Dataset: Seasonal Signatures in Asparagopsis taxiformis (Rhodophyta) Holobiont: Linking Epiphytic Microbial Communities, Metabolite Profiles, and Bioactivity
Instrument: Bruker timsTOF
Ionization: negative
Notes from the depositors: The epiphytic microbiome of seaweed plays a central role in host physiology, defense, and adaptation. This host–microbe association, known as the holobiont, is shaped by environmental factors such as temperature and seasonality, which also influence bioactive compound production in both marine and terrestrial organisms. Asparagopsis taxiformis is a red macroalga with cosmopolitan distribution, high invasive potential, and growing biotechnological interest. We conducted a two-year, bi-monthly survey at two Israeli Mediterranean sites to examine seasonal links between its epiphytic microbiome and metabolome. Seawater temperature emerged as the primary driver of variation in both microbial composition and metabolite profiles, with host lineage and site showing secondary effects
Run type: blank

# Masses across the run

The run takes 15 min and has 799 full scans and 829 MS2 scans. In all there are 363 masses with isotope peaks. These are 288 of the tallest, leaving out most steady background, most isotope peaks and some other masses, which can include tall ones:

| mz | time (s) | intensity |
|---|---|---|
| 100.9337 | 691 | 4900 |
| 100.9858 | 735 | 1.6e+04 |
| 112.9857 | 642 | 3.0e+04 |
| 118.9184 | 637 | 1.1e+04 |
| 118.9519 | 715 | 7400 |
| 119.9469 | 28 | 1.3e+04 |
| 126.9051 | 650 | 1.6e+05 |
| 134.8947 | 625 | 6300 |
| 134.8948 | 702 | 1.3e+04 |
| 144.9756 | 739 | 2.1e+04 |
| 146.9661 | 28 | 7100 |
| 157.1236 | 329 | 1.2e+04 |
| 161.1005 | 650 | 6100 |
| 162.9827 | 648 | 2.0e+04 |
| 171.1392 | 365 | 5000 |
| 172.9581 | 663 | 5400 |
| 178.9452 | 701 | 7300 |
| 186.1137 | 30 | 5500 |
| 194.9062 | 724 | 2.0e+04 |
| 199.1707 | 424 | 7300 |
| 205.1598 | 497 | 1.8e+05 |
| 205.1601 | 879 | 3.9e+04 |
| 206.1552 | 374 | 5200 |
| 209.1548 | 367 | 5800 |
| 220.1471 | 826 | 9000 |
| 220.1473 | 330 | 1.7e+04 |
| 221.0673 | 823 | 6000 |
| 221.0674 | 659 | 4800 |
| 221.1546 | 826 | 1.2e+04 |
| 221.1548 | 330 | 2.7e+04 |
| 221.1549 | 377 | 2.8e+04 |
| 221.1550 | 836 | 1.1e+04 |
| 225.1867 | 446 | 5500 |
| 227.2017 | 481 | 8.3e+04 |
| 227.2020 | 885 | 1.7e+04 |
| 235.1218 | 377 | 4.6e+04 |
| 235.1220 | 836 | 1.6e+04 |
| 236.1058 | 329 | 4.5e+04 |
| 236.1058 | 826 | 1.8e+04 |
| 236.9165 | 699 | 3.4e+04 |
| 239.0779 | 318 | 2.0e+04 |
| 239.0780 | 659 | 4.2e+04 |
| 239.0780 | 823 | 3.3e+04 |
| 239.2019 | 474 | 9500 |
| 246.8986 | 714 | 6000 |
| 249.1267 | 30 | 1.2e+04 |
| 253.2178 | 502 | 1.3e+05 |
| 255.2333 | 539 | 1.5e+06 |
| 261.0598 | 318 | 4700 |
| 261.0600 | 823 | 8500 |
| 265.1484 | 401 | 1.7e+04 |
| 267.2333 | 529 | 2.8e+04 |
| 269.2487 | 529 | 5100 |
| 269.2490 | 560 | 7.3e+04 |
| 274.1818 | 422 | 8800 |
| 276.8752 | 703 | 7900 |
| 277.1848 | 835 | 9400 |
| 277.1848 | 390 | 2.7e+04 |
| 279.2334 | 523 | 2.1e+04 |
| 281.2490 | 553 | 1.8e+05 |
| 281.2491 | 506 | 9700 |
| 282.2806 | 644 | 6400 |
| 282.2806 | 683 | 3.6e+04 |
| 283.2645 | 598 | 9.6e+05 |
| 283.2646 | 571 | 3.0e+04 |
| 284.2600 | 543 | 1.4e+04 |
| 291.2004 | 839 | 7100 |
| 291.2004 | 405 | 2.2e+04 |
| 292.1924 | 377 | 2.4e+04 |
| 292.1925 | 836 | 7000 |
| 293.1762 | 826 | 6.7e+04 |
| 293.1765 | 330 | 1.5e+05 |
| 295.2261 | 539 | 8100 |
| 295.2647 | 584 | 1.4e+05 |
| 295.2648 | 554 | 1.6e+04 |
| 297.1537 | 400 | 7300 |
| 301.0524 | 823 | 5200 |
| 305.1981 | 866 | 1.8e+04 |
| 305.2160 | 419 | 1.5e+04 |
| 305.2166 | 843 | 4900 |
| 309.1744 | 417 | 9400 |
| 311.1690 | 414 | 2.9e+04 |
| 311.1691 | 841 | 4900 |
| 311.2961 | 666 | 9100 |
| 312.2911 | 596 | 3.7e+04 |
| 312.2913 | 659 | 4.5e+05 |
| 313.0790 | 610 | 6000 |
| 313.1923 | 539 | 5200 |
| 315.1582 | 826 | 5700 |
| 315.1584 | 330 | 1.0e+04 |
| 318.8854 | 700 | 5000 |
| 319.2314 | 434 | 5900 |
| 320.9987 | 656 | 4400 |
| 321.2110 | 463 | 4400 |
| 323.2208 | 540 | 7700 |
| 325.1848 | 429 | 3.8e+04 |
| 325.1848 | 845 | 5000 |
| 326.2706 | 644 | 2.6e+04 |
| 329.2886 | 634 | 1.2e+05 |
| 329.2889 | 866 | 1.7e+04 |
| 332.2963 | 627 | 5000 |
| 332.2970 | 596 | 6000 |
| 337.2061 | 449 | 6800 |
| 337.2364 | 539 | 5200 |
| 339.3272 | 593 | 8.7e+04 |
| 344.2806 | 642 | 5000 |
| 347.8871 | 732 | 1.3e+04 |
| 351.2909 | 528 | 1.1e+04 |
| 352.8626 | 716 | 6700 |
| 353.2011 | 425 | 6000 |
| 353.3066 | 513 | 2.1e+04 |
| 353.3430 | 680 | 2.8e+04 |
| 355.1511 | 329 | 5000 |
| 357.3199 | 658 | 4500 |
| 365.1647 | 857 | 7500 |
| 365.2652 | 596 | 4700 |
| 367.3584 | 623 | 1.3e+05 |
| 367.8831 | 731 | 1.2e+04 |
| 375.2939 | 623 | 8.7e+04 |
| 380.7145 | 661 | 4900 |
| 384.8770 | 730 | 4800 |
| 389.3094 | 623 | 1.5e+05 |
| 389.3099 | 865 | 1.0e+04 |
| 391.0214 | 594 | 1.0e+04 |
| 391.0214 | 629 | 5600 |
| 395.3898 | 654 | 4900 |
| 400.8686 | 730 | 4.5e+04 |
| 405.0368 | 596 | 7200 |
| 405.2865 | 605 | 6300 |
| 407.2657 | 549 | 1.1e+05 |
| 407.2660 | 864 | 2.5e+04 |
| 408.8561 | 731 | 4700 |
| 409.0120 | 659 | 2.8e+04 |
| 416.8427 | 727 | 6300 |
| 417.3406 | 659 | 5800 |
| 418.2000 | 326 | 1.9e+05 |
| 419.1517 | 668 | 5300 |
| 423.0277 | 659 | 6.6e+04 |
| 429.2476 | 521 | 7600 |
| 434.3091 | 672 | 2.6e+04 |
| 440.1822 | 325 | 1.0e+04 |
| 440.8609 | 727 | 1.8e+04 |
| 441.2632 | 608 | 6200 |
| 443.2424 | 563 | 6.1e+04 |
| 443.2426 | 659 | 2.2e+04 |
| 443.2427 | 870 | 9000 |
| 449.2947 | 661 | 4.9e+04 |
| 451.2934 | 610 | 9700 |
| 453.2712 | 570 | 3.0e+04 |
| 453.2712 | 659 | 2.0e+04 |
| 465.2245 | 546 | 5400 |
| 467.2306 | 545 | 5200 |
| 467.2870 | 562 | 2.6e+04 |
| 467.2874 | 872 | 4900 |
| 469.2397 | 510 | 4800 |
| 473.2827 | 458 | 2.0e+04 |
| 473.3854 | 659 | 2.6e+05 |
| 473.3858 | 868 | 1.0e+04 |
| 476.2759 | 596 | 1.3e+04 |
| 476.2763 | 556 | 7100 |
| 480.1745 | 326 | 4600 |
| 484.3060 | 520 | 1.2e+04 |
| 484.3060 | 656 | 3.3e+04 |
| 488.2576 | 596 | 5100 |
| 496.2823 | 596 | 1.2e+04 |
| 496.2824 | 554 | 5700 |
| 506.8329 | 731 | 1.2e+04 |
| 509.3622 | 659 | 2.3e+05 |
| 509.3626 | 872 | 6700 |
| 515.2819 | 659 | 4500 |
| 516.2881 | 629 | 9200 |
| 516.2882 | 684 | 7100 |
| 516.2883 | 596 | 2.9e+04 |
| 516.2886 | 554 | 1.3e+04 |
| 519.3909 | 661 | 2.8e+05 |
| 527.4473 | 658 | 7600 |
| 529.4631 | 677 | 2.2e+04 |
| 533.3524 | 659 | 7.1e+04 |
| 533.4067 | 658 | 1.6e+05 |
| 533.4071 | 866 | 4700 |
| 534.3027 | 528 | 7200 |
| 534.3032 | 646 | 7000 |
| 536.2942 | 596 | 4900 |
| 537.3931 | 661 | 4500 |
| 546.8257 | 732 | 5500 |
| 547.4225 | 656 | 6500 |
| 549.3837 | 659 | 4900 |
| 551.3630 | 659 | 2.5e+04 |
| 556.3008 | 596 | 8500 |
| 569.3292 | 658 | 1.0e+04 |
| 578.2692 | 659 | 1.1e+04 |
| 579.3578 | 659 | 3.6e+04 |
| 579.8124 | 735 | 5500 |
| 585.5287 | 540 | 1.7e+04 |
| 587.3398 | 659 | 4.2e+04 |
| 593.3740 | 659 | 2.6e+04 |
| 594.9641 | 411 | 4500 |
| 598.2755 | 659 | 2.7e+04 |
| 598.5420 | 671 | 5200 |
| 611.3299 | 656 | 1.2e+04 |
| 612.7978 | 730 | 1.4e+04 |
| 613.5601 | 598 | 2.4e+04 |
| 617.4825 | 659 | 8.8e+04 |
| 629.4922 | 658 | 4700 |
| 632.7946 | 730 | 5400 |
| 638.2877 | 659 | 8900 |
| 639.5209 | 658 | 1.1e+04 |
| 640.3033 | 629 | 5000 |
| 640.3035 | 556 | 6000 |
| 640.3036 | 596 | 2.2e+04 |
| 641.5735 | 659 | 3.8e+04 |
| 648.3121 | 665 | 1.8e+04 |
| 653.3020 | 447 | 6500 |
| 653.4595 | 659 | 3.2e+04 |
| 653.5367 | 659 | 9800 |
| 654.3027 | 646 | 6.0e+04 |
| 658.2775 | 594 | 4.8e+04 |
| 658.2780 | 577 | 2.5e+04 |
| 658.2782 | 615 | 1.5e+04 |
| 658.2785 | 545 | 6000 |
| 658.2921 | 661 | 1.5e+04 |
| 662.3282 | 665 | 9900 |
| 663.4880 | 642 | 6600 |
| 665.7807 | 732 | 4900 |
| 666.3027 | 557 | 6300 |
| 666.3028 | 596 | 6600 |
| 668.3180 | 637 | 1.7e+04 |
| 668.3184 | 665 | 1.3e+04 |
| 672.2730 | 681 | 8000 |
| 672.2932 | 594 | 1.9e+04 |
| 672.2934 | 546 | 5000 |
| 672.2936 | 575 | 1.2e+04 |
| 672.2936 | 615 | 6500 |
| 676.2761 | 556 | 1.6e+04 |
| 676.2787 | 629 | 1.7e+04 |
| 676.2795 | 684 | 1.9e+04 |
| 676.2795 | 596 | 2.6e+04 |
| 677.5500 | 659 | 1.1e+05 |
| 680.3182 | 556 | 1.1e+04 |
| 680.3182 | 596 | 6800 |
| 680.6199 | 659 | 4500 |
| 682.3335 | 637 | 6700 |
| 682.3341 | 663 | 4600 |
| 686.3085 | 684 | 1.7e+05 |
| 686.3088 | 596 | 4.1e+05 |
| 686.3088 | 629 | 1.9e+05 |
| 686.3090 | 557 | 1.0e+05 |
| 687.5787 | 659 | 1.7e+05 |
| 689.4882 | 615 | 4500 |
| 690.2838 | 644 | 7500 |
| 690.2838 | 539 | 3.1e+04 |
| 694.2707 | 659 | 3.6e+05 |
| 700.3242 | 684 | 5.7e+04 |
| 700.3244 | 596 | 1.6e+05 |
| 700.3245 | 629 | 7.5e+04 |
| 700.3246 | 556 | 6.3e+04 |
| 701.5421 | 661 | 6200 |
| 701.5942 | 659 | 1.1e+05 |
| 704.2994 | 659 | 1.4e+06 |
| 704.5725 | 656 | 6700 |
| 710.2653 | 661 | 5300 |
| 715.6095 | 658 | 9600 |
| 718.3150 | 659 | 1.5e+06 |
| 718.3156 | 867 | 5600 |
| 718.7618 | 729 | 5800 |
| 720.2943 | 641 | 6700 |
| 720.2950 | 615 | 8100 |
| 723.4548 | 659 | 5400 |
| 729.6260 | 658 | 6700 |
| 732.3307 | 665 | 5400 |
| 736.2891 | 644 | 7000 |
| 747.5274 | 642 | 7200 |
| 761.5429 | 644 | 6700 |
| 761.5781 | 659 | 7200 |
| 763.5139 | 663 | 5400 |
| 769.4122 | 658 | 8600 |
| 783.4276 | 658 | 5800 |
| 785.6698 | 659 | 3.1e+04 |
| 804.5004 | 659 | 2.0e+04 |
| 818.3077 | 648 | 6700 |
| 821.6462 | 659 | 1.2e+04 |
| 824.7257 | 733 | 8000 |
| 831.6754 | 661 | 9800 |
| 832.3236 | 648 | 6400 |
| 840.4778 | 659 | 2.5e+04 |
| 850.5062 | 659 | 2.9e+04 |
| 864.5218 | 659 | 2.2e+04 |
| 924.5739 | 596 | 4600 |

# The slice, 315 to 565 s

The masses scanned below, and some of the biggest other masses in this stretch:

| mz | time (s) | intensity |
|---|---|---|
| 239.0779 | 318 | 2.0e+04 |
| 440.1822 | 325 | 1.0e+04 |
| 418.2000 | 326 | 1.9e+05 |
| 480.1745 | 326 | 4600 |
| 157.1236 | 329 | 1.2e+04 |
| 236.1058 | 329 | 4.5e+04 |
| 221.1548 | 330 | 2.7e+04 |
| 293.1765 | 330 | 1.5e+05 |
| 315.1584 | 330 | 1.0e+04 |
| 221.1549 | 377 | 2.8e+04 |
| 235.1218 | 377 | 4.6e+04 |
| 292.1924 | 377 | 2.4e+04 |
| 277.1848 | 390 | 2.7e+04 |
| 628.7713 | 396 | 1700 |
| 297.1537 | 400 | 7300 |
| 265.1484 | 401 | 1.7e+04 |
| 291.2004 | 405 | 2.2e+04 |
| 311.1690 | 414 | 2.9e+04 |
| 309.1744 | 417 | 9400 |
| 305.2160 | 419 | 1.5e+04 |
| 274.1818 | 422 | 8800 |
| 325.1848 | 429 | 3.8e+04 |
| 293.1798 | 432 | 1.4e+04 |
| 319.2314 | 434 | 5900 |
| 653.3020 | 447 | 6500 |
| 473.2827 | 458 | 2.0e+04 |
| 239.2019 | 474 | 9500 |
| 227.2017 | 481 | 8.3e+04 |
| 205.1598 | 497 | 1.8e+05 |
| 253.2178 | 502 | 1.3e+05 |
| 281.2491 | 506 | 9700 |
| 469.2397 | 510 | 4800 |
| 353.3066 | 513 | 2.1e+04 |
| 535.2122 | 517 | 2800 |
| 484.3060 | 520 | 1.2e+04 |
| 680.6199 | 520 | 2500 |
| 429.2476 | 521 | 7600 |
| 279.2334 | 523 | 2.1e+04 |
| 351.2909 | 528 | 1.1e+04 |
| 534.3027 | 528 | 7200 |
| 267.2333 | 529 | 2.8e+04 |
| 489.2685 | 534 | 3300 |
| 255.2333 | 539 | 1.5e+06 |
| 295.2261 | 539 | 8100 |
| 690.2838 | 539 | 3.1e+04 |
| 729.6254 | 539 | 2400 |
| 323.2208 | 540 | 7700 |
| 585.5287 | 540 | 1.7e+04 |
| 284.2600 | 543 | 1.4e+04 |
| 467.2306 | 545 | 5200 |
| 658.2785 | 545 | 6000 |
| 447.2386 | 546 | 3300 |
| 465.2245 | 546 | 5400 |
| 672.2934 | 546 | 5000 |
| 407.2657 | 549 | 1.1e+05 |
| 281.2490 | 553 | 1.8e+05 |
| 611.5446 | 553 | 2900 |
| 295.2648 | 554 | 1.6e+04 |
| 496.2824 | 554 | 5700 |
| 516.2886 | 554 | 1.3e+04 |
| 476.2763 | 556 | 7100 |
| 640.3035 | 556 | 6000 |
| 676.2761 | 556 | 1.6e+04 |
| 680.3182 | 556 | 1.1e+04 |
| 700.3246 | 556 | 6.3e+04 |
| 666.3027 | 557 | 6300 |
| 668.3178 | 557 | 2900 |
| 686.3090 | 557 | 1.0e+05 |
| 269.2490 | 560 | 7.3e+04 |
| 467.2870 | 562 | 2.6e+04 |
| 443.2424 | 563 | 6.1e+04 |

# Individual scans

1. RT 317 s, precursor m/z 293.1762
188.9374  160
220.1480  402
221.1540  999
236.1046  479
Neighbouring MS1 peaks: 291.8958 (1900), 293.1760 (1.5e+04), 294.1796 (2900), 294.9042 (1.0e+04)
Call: [M-H]- of C17H26O4; a weak lead is CC(C)(C)C1=CC(O)(CCC(=O)O)C=C(C(C)(C)C)C1=O or something close to it. Confidence 0.51. Class: Prenol lipids.
Structure candidates for C17H26O4 [M-H]-, most likely first:
  CC(C)(C)C1=CC(O)(CCC(=O)O)C=C(C(C)(C)C)C1=O: 44%
  2-(3,5-ditert-butyl-4-hydroxyphenoxy)propanoic acid, CC(Oc1cc(C(C)(C)C)c(O)c(C(C)(C)C)c1)C(=O)O: 10%
  not listed: 46%
Peak formulas, by exact mass:
  221.1540: C14H21O2- (loss of C3H4O2)
  236.1046: C13H16O4-•

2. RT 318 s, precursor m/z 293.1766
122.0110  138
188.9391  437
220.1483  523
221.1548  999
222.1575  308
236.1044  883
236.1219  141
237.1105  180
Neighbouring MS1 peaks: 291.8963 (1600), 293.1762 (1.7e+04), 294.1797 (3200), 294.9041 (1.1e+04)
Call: Ion formula C17H25O4-; adduct and structure open. A better scan would help confirm this.

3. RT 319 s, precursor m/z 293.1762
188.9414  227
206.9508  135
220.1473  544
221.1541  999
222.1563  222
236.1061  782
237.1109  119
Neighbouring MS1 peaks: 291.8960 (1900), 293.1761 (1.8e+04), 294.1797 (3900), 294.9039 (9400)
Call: [M-H]- of C17H26O4; a weak lead is CC(C)(C)C1=CC(O)(CCC(=O)O)C=C(C(C)(C)C)C1=O or something close to it. Confidence 0.50.
Structure candidates for C17H26O4 [M-H]-, most likely first:
  CC(C)(C)C1=CC(O)(CCC(=O)O)C=C(C(C)(C)C)C1=O: 43%
  2-(3,5-ditert-butyl-4-hydroxyphenoxy)propanoic acid, CC(Oc1cc(C(C)(C)C)c(O)c(C(C)(C)C)c1)C(=O)O: 10%
  not listed: 47%
Peak formulas, by exact mass:
  220.1473: C14H20O2-•
  221.1541: C14H21O2- (loss of C3H4O2)
  236.1061: C13H16O4-•

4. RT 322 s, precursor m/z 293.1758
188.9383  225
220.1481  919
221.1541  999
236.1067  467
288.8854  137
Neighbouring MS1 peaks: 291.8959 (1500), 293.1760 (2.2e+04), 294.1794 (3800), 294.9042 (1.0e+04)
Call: [M-H]- of C17H26O4; a weak lead is CC(C)(C)C1=CC(O)(CCC(=O)O)C=C(C(C)(C)C)C1=O or something close to it.

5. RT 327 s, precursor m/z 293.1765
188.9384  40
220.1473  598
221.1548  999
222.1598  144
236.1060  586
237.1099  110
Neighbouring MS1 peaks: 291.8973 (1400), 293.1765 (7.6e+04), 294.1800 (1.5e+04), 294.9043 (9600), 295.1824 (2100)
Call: [M-H]- of C17H26O4; a weak lead is CC(C)(C)C1=CC(O)(CCC(=O)O)C=C(C(C)(C)C)C1=O or something close to it. Confidence 0.51.
Structure candidates for C17H26O4 [M-H]-, most likely first:
  CC(C)(C)C1=CC(O)(CCC(=O)O)C=C(C(C)(C)C)C1=O: 44%
  2-(3,5-ditert-butyl-4-hydroxyphenoxy)propanoic acid, CC(Oc1cc(C(C)(C)C)c(O)c(C(C)(C)C)c1)C(=O)O: 10%
  not listed: 46%
Peak formulas, by exact mass:
  220.1473: C14H20O2-•
  221.1548: C14H21O2- (loss of C3H4O2)
  236.1060: C13H16O4-•

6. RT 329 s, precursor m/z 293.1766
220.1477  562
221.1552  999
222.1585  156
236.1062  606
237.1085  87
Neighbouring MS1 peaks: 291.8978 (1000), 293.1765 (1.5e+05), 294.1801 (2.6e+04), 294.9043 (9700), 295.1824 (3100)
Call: [M-H]- of C17H26O4; a weak lead is CC(C)(C)C1=CC(O)(CCC(=O)O)C=C(C(C)(C)C)C1=O or something close to it. Confidence 0.51.
Structure candidates for C17H26O4 [M-H]-, most likely first:
  CC(C)(C)C1=CC(O)(CCC(=O)O)C=C(C(C)(C)C)C1=O: 44%
  2-(3,5-ditert-butyl-4-hydroxyphenoxy)propanoic acid, CC(Oc1cc(C(C)(C)C)c(O)c(C(C)(C)C)c1)C(=O)O: 10%
  not listed: 46%
Peak formulas, by exact mass:
  220.1477: C14H20O2-•
  221.1552: C14H21O2- (loss of C3H4O2)
  236.1062: C13H16O4-•

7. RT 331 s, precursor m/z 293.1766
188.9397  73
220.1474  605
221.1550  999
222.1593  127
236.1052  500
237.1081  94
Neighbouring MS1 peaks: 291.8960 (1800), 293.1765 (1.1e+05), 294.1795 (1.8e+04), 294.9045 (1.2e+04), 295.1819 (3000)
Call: [M-H]- of C17H26O4; a weak lead is CC(C)(C)C1=CC(O)(CCC(=O)O)C=C(C(C)(C)C)C1=O or something close to it. Confidence 0.51.
Structure candidates for C17H26O4 [M-H]-, most likely first:
  CC(C)(C)C1=CC(O)(CCC(=O)O)C=C(C(C)(C)C)C1=O: 44%
  2-(3,5-ditert-butyl-4-hydroxyphenoxy)propanoic acid, CC(Oc1cc(C(C)(C)C)c(O)c(C(C)(C)C)c1)C(=O)O: 10%
  not listed: 46%
Peak formulas, by exact mass:
  220.1474: C14H20O2-•
  221.1550: C14H21O2- (loss of C3H4O2)
  236.1052: C13H16O4-•

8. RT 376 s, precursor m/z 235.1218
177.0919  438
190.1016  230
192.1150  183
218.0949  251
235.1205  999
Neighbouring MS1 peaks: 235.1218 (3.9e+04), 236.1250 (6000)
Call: Ion C11H15N4O2-, likely [M-H]- of C11H16N4O2; structure open.

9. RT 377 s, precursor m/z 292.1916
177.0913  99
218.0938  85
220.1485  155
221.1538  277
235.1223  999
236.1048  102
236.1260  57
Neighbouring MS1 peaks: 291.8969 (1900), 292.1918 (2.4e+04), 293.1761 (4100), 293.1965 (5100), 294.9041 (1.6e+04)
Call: Ranked ion formulas (unconfirmed): C17H26NO3-, score 0.53. The first would be C17H27NO3 as [M-H]-. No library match.

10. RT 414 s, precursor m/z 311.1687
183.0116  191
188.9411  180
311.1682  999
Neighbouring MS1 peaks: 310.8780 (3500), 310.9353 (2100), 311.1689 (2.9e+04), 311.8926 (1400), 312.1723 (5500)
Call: Ion C17H27O3S-, likely [M-H]- of C17H28O3S; structure open. Confidence 0.85. Class: Benzene and substituted derivatives.
Structure candidates for C17H28O3S [M-H]-, most likely first:
  4-undecan-3-ylbenzenesulfonic acid, CCCCCCCCC(CC)c1ccc(S(=O)(=O)O)cc1: 14%
  4-undecylbenzenesulfonic acid, CCCCCCCCCCCc1ccc(S(=O)(=O)O)cc1: 11%
  C11-LAS, CCCCCCC(CCCC)c1ccc(S(=O)(=O)O)cc1: 6%
  4-undecan-6-ylbenzenesulfonic acid, CCCCCC(CCCCC)c1ccc(S(=O)(=O)O)cc1: 4%
  4-undecan-4-ylbenzenesulfonic acid, CCCCCCCC(CCC)c1ccc(S(=O)(=O)O)cc1 (in silico): 3%
  not listed: 62%
Peak formulas, by exact mass:
  183.0116: C8H7O3S-
  311.1682: C17H27O3S- precursor

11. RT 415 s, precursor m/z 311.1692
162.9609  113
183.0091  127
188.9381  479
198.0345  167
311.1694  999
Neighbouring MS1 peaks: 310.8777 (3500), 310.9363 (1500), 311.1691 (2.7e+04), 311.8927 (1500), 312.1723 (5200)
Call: Tentative composition C17H27O3S-.

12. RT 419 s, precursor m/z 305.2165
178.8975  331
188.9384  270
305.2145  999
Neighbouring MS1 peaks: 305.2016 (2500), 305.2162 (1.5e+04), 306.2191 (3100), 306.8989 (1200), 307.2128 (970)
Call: Tentative composition C16H33O3S-. This ion alone may not settle the call.

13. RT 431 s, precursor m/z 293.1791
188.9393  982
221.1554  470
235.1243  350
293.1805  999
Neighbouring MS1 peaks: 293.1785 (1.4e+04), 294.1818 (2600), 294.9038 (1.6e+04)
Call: Ion formula C14H29O4S-; adduct and structure open. A better scan would help confirm this.

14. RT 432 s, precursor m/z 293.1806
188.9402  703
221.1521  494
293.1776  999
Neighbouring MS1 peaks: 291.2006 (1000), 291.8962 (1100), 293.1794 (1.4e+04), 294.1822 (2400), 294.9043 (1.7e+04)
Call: Ion formula C14H29O4S-; adduct and structure open. A better scan would help confirm this. Some main peaks are unassigned, so the spectrum may be mixed.

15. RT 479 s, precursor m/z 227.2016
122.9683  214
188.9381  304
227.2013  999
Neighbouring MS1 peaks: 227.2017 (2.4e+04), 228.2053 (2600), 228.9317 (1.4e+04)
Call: Tentative composition C14H27O2-.

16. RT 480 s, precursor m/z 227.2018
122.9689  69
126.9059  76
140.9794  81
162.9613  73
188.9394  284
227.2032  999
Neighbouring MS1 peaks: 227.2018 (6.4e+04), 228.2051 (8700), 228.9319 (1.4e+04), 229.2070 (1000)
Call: Ion formula C14H27O2-; adduct and structure open.

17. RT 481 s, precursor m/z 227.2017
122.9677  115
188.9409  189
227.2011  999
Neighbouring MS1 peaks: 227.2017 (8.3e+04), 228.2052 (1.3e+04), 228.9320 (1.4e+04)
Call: Tentative composition C14H27O2-.

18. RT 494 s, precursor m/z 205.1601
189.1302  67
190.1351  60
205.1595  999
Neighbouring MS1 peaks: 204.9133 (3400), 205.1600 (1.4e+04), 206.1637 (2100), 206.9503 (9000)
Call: Ion formula C14H21O-; adduct and structure open. A better scan would help confirm this.

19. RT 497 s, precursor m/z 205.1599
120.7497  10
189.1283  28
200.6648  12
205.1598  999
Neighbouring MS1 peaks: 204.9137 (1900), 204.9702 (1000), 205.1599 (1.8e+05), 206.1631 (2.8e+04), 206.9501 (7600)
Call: Ion C14H21O-, likely [M-H]- of C14H22O; structure open. Confidence 0.93. Class: Benzene and substituted derivatives. A better scan would help confirm this.
Structure candidates for C14H22O [M-H]-, most likely first:
  2,4-di-tert-Butylphenol, CC(C)(C)c1ccc(O)c(C(C)(C)C)c1: 30%
  2,6-Di-tert-butylphenol, CC(C)(C)c1cccc(C(C)(C)C)c1O: 17%
  2,5-Di-tert-butylphenol, CC(C)(C)c1ccc(C(C)(C)C)c(O)c1: 15%
  3,5-Di-tert-butylphenol, CC(C)(C)c1cc(O)cc(C(C)(C)C)c1: 7%
  3,4-ditert-butylphenol, CC(C)(C)c1ccc(O)cc1C(C)(C)C: 3%
  not listed: 28%
Peak formulas, by exact mass:
  189.1283: C13H17O- (loss of CH4)
  205.1598: C14H21O- precursor

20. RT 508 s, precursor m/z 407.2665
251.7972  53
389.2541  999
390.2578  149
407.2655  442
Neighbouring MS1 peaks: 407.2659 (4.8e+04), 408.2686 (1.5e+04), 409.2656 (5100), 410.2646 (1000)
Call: Tentative composition C20H39O8-. A better scan would help confirm this. Confidence 0.80.
Peak formulas, by exact mass:
  389.2541: C20H37O7- (loss of H2O)
  407.2655: C20H39O8- precursor

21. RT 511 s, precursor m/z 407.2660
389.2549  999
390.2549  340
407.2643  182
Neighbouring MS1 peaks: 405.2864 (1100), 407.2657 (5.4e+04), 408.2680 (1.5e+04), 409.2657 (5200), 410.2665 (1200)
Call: Tentative composition C20H39O8-. A better scan would help confirm this. Confidence 0.80.
Peak formulas, by exact mass:
  389.2549: C20H37O7- (loss of H2O)
  407.2643: C20H39O8- precursor

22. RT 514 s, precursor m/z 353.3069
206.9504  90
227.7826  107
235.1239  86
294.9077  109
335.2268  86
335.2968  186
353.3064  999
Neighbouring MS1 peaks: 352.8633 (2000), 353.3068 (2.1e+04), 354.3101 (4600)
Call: Ion formula C22H41O3-; adduct and structure open.

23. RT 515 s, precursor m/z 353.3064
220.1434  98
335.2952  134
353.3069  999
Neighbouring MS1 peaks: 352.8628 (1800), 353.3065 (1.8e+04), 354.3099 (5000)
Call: Ion formula C22H41O3-; adduct and structure open. A better scan would help confirm this. Confidence 0.96.
Peak formulas, by exact mass:
  335.2952: C22H39O2- (loss of H2O)
  353.3069: C22H41O3- precursor

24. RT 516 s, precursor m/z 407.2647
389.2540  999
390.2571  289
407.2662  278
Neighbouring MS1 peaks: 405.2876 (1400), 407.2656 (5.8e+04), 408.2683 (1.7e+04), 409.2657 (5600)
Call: Tentative composition C24H39O3S-. A better scan would help confirm this.

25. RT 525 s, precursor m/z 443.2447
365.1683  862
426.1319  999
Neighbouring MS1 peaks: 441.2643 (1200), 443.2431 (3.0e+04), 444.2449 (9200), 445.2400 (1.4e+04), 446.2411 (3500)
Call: Ion formula C26H35O6-; adduct and structure open. A better scan would help confirm this. Some main peaks are unassigned, so the spectrum may be mixed.

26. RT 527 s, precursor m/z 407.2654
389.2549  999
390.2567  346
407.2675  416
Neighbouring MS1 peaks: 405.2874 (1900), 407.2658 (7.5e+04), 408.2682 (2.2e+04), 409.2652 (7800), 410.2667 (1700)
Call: Tentative composition C20H39O8-. A better scan would help confirm this. Confidence 0.82.
Peak formulas, by exact mass:
  389.2549: C20H37O7- (loss of H2O)
  407.2675: C20H39O8- precursor

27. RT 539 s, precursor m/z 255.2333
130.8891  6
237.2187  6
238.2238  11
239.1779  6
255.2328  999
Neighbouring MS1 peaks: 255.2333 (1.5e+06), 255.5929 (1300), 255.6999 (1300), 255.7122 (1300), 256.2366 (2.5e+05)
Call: Tentative composition C16H31O2-.

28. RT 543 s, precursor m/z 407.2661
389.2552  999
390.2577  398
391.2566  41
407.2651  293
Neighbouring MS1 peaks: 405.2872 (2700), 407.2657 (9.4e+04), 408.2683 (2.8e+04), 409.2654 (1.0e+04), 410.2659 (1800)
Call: Ion formula C20H39O8-; adduct and structure open. A better scan would help confirm this. Confidence 0.91.
Peak formulas, by exact mass:
  389.2552: C20H37O7- (loss of H2O)
  407.2651: C20H39O8- precursor

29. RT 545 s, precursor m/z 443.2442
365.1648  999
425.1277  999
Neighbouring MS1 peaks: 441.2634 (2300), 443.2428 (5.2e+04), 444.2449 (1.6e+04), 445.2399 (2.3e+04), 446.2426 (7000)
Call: Ion formula C26H35O6-; adduct and structure open. A better scan would help confirm this. Some main peaks are unassigned, so the spectrum may be mixed.

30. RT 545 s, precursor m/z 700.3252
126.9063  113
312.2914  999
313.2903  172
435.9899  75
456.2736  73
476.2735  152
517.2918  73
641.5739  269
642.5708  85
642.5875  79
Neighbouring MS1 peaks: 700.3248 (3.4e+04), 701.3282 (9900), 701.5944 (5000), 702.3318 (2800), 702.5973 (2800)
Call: Ranked ion formulas (unconfirmed): C39H46N3O9-, score 0.18. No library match.

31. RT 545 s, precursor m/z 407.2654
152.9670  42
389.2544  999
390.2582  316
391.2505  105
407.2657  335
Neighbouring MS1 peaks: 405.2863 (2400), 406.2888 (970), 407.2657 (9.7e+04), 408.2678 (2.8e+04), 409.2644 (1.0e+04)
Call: Ion formula C20H39O8-; adduct and structure open. A better scan would help confirm this. Confidence 0.91.
Peak formulas, by exact mass:
  389.2544: C20H37O7- (loss of H2O)
  407.2657: C20H39O8- precursor

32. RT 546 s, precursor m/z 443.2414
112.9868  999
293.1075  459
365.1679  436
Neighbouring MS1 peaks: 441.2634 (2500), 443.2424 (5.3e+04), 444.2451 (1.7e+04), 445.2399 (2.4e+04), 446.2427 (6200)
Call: Tentative composition C20H40ClO8-. This ion alone may not settle the call.

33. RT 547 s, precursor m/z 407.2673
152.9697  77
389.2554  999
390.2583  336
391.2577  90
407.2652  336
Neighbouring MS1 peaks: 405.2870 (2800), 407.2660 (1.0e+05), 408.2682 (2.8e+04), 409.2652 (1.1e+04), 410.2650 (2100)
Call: Ion formula C20H39O8-; adduct and structure open. A better scan would help confirm this. Confidence 0.91.
Peak formulas, by exact mass:
  389.2554: C20H37O7- (loss of H2O)
  407.2652: C20H39O8- precursor

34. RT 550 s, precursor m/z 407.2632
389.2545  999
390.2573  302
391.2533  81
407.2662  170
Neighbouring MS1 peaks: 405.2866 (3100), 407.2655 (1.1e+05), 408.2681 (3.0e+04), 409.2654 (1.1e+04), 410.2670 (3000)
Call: Tentative composition C24H39O3S-. A better scan would help confirm this.

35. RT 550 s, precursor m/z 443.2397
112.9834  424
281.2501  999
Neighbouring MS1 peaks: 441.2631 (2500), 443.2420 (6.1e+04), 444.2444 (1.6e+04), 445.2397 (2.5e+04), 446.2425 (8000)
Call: Tentative composition C24H40ClO3S-. This ion alone may not settle the call.

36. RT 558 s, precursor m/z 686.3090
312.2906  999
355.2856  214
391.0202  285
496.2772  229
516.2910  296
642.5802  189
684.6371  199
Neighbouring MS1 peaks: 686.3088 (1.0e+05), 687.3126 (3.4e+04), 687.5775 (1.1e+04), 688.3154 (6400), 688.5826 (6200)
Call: Ranked ion formulas (unconfirmed): C38H44N3O9-, score 0.22. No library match.

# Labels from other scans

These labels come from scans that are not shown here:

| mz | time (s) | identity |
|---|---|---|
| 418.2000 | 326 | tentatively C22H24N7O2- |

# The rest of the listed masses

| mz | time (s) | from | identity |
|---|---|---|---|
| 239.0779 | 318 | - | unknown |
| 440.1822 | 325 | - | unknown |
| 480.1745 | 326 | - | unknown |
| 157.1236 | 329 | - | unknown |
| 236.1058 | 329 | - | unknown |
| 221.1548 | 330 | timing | probably an in-source fragment of the molecule that gives 293.1765 (tentatively CC(C)(C)C1=CC(O)(CCC(=O)O)C=C(C(C)(C)C)C1=O or an isomer), usually a lab contaminant |
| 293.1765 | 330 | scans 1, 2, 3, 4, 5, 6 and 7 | tentatively CC(C)(C)C1=CC(O)(CCC(=O)O)C=C(C(C)(C)C)C1=O or an isomer, C17H26O4 [M-H]-, usually a lab contaminant |
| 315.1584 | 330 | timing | probably [M+Na-2H]- of the molecule that gives 293.1765 (tentatively CC(C)(C)C1=CC(O)(CCC(=O)O)C=C(C(C)(C)C)C1=O or an isomer), usually a lab contaminant |
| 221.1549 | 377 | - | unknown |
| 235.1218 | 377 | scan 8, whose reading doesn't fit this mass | unknown |
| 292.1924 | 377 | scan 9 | unknown |
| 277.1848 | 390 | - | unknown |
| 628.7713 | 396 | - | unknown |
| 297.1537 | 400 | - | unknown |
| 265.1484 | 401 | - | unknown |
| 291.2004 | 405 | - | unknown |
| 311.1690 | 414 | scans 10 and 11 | probably C17H28O3S [M-H]- |
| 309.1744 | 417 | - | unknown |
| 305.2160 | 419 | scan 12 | tentatively C16H33O3S- |
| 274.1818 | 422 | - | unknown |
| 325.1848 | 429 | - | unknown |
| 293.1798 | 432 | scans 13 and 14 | probably C14H29O4S- |
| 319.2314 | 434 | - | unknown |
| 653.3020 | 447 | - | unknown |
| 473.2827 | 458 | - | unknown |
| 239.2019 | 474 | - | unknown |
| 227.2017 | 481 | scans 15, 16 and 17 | tentatively C14H27O2- |
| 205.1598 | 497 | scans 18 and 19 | probably C14H22O [M-H]- |
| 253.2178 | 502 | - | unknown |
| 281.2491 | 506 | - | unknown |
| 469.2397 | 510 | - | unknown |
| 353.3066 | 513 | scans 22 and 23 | probably C22H41O3- |
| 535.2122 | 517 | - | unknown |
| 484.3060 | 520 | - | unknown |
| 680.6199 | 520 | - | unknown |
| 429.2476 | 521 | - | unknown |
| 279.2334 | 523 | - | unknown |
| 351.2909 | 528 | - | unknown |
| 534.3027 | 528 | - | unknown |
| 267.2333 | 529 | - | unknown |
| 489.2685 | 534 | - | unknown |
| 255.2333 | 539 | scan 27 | tentatively C16H31O2- |
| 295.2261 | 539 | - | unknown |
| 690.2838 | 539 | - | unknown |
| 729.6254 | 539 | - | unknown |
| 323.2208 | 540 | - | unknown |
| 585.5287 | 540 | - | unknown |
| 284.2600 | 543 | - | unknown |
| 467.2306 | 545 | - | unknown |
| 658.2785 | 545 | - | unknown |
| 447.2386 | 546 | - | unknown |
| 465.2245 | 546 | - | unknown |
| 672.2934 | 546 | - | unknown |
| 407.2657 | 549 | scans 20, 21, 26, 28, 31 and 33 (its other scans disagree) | tentatively C20H39O8- |
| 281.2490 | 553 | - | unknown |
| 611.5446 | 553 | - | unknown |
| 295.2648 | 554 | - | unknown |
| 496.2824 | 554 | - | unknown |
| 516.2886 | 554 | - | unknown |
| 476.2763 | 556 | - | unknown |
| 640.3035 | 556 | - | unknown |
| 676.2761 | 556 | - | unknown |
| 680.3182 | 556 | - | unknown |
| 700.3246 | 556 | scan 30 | unknown |
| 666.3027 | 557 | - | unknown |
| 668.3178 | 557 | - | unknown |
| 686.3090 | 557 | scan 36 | unknown |
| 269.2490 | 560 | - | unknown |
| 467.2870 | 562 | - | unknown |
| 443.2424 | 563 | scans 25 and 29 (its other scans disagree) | probably C26H35O6- (the spectrum may be mixed) |

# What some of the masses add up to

- At 330 s, 3 masses probably come from one molecule, tentatively CC(C)(C)C1=CC(O)(CCC(=O)O)C=C(C(C)(C)C)C1=O or an isomer (C17H26O4), usually a lab contaminant: 293.1765 [M-H]-, 315.1584 [M+Na-2H]- and 221.1548 fragment.